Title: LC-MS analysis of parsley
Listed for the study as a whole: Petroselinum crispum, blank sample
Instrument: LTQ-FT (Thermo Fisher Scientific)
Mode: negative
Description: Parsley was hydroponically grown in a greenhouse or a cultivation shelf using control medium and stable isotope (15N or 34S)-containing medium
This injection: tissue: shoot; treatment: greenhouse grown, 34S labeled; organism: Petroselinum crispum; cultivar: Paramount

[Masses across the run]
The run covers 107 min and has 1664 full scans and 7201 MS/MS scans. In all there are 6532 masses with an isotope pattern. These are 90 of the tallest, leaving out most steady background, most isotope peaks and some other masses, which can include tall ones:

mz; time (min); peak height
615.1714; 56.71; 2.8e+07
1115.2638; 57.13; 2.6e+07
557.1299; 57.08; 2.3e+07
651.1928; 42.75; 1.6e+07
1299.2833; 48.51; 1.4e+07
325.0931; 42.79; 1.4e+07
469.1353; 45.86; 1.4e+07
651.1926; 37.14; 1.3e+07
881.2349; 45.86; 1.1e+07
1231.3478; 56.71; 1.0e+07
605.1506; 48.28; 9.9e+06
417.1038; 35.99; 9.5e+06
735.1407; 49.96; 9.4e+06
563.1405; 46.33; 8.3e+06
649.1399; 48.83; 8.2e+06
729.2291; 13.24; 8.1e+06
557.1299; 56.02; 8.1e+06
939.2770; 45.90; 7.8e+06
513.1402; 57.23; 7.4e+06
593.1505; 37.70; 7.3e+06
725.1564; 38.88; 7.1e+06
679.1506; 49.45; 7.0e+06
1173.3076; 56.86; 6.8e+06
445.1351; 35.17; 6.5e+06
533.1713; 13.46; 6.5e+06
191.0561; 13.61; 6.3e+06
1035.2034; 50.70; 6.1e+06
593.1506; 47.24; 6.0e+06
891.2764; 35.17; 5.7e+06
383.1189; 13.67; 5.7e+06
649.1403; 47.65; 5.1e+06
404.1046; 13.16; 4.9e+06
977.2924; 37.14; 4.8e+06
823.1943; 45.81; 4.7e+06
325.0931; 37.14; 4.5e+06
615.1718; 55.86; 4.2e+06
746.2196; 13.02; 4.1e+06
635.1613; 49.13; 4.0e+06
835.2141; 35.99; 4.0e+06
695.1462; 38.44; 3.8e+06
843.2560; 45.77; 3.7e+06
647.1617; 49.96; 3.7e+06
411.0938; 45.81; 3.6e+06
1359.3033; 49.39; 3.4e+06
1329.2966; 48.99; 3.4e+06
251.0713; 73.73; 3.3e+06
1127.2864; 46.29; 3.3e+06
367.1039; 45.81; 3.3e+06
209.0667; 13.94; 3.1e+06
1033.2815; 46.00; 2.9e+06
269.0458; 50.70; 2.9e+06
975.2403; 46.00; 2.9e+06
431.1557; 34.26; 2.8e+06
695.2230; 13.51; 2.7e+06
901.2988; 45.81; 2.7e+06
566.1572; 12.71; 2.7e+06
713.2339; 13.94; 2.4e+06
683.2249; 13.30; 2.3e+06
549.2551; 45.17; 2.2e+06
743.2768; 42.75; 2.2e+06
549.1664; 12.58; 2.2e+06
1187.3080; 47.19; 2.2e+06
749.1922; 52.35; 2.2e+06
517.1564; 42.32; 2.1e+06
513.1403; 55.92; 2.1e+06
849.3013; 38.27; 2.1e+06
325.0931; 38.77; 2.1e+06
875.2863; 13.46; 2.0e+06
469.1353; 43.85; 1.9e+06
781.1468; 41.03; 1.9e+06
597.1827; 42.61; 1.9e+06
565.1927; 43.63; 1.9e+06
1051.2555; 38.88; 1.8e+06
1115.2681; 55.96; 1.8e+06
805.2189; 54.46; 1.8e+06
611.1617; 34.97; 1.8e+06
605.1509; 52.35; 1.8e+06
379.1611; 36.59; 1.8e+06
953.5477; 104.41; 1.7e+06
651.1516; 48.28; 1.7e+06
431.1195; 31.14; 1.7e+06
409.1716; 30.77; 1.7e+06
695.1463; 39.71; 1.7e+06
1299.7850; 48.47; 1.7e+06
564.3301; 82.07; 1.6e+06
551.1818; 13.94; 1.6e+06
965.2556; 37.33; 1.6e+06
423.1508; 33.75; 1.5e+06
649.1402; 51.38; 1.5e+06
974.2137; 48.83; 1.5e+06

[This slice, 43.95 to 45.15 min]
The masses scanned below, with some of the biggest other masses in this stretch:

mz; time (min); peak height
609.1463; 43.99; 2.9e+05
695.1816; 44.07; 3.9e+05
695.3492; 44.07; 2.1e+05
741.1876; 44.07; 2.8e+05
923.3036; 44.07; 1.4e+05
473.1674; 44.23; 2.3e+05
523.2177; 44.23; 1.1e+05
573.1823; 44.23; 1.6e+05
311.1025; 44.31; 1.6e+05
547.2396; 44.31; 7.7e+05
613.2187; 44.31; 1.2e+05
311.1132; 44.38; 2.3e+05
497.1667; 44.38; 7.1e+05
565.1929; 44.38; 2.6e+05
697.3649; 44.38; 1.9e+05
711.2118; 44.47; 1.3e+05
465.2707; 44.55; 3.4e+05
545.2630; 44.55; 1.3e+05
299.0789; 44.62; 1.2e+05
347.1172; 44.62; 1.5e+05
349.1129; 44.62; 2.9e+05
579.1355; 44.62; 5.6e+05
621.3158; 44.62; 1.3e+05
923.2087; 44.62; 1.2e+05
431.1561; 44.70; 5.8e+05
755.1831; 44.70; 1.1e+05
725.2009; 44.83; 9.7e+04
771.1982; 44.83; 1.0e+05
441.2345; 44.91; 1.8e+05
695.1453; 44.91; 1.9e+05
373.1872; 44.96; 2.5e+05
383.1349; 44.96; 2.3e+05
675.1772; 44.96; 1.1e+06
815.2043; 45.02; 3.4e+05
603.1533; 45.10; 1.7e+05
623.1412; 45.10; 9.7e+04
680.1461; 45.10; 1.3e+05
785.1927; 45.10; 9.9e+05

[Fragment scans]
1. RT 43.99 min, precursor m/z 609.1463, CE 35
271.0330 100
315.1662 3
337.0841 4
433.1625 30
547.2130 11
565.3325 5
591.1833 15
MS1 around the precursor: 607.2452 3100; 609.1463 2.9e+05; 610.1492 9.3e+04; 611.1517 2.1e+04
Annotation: The ion is C27H29O16-. A better scan would help confirm this.

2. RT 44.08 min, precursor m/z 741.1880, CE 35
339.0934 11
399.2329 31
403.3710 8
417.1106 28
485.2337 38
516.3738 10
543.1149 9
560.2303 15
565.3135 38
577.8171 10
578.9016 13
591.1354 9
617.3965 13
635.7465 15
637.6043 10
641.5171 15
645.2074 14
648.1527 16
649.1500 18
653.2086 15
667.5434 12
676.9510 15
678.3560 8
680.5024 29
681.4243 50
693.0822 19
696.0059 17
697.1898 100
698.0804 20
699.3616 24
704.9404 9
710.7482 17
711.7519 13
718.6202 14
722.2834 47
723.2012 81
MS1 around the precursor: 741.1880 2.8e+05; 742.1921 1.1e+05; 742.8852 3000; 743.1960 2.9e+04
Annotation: Fragments: 653.2086 C30H37O16-, 591.1354 C27H27O15-, 543.1149 C26H23O13-, 339.0934 C12H19O11-. Ion formula probably C32H37O20-. Much of the strong signal is not assigned to this ion.

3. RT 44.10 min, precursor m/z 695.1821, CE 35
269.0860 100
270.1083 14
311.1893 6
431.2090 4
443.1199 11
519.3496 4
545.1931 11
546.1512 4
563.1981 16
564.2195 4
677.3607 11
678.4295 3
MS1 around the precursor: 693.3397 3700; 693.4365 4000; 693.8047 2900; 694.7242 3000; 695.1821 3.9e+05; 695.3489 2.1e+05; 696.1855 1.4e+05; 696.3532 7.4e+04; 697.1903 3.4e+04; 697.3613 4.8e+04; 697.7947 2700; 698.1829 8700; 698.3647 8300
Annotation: Ion formula probably C31H35O18-. This ion alone may not settle the call.

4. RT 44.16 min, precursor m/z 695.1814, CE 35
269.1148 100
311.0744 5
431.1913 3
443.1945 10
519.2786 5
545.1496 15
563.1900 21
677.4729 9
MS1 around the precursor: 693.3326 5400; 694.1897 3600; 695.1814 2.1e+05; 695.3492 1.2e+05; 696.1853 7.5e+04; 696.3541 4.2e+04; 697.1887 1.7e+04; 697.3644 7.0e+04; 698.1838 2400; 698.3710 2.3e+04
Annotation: Ion formula probably C31H35O18-. This ion alone may not settle the call. Much of the strong signal is not assigned to this ion.

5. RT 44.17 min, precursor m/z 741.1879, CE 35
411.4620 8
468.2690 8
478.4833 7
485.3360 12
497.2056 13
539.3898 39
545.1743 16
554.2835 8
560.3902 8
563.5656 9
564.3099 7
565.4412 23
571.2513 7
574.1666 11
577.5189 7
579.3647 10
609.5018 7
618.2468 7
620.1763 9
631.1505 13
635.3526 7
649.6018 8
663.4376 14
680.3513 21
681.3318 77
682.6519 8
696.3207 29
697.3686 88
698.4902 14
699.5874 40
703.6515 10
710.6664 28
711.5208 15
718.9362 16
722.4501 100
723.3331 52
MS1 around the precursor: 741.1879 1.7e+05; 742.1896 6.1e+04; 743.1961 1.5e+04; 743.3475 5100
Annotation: Ion formula probably C32H37O20-. Much of the strong signal is not assigned to this ion.

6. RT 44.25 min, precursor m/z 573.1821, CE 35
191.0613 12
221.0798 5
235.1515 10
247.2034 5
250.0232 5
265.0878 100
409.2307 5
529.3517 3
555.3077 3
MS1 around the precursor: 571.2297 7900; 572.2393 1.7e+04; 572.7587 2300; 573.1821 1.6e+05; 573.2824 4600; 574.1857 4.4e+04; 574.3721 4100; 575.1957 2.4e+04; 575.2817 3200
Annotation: No annotation.

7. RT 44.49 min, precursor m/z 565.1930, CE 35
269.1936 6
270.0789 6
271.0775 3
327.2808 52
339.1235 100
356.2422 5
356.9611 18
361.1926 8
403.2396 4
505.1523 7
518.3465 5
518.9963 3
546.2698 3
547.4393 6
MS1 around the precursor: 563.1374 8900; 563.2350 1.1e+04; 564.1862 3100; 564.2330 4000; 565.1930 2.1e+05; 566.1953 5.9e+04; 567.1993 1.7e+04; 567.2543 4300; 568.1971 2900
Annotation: Ion formula probably C27H33O13-. Confidence 0.60.

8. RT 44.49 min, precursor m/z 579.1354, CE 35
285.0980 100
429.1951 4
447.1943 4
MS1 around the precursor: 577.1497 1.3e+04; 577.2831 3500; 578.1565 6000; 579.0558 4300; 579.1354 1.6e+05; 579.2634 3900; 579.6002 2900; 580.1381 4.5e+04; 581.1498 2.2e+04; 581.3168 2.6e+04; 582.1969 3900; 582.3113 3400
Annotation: Ion formula probably C26H27O15-. A better scan would help confirm this. Confidence 0.83.

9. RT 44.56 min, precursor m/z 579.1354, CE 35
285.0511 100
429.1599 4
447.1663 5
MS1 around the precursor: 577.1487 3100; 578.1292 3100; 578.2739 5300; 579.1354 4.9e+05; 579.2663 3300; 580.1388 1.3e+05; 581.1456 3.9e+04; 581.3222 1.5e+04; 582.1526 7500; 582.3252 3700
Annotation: The ion is C26H27O15-. A better scan would help confirm this. Much of the strong signal is not assigned to this ion.

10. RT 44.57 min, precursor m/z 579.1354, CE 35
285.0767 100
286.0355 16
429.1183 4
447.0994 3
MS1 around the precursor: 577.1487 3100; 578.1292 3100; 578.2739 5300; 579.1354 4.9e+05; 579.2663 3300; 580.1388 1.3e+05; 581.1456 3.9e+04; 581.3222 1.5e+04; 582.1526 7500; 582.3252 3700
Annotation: The ion is C26H27O15-. Confidence 0.95.

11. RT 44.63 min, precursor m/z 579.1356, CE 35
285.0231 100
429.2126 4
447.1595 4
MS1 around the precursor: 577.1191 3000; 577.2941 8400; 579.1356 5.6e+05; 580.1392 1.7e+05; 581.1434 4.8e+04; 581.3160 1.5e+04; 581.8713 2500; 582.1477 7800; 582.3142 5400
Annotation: The ion is C26H27O15-. A better scan would help confirm this.

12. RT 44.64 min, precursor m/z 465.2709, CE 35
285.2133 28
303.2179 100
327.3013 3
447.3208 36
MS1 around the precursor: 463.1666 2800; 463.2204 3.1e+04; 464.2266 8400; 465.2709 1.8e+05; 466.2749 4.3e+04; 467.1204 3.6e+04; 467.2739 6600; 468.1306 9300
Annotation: Ion formula probably C22H41O10-. Confidence 0.67.
Possible structures for C22H42O10 [M-H]- (probability): 30% O=C(O)C(O)CCCCCCCCCCCCC(O)COC1OC(CO)C(O)C(O)C1O; 70% other

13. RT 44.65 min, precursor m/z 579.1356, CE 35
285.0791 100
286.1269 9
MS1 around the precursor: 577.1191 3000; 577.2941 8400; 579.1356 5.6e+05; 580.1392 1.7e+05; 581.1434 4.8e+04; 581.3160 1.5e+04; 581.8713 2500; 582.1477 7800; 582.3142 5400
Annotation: Ion formula probably C26H27O15-. A better scan would help confirm this.

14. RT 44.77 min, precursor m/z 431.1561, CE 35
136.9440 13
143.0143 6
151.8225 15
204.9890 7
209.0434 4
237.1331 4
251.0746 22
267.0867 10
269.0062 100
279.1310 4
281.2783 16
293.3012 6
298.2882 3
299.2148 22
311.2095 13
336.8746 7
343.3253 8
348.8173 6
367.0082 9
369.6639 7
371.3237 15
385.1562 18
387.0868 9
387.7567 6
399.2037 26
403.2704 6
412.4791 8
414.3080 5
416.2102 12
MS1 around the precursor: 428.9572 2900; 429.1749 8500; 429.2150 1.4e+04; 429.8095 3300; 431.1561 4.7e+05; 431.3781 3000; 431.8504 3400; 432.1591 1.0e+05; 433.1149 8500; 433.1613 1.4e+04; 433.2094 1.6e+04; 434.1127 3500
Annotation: Ion formula probably C19H27O11-. Much of the strong signal is not assigned to this ion.

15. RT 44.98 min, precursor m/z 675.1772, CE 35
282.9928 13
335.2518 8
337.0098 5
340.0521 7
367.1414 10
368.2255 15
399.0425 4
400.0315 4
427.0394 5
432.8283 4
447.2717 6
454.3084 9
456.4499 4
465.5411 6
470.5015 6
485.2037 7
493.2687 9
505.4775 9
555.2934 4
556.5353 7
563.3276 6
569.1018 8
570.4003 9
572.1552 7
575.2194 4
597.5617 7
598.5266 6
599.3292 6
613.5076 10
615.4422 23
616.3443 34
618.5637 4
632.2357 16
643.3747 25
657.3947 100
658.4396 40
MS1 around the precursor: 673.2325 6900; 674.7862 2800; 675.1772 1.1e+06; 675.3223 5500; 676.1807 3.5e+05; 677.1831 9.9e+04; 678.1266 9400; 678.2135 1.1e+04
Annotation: Fragments: 569.1018 C20H25O19-, 399.0425 C12H15O15-, 367.1414 C18H23O8-. Ion formula probably C28H35O19-. Much of the strong signal is not assigned to this ion.

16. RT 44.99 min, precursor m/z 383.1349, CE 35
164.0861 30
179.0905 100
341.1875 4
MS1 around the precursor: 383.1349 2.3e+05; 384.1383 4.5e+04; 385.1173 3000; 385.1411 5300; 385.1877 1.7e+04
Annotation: Best formula C20H21FN4OS as [M-H]-; not identified further.

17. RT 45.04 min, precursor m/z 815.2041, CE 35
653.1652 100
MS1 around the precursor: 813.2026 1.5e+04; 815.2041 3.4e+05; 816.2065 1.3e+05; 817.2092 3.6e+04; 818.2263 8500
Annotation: The ion is C38H39O20-. A better scan would help confirm this. Confidence 0.91.

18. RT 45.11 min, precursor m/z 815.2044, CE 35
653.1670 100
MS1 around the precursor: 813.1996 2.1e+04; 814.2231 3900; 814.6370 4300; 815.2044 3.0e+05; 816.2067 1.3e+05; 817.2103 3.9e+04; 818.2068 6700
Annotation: Ion formula probably C38H39O20-. A better scan would help confirm this. Confidence 0.86.
Possible structures for C38H40O20 [M-H]- (probability): 7% COc1cc(C=CC(=O)OCC2OC(Oc3c(-c4ccc(O)cc4)oc4cc(OC5OC(CO)C(O)C(O)C5O)cc(O)c4c3=O)C(O)C(O)C2O)cc(OC)c1O; 4% COc1cc(C=CC(=O)OC2C(Oc3c(-c4ccc(OC5OC(CO)C(O)C(O)C5O)cc4)oc4cc(O)cc(O)c4c3=O)OC(CO)C(O)C2O)cc(OC)c1O; 3% COc1cc(C=CC(=O)OCC2OC(OC3C(Oc4c(-c5ccc(O)c(O)c5C)oc5cc(O)cc(O)c5c4=O)OC(CO)C(O)C3O)C(O)C(O)C2O)ccc1O; 86% other

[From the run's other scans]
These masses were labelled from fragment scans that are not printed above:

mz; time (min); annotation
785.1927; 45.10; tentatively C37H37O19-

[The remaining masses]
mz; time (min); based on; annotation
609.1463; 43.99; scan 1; probably C27H29O16-
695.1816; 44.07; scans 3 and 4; tentatively C31H35O18-
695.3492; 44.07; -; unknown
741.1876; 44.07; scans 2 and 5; tentatively C32H37O20- (the spectrum may be mixed)
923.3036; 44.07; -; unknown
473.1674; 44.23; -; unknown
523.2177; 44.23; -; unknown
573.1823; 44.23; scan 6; unknown
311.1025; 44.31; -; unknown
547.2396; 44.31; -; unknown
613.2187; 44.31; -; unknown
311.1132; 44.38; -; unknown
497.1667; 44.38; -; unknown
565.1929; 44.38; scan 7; tentatively C27H33O13-
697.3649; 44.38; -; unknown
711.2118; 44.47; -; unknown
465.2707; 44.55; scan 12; tentatively C22H41O10-
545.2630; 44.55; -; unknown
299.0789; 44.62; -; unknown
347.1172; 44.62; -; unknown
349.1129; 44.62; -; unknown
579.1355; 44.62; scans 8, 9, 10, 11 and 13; tentatively C26H27O15-
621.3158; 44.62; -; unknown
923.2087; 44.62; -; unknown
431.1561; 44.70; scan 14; tentatively C19H27O11- (the spectrum may be mixed)
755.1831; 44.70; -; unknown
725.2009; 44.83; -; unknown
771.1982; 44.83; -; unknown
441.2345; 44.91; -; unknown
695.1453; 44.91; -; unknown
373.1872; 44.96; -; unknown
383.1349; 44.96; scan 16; probably C20H21FN4OS [M-H]-
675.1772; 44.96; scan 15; tentatively C28H35O19- (the spectrum may be mixed)
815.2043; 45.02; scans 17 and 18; probably C38H39O20-
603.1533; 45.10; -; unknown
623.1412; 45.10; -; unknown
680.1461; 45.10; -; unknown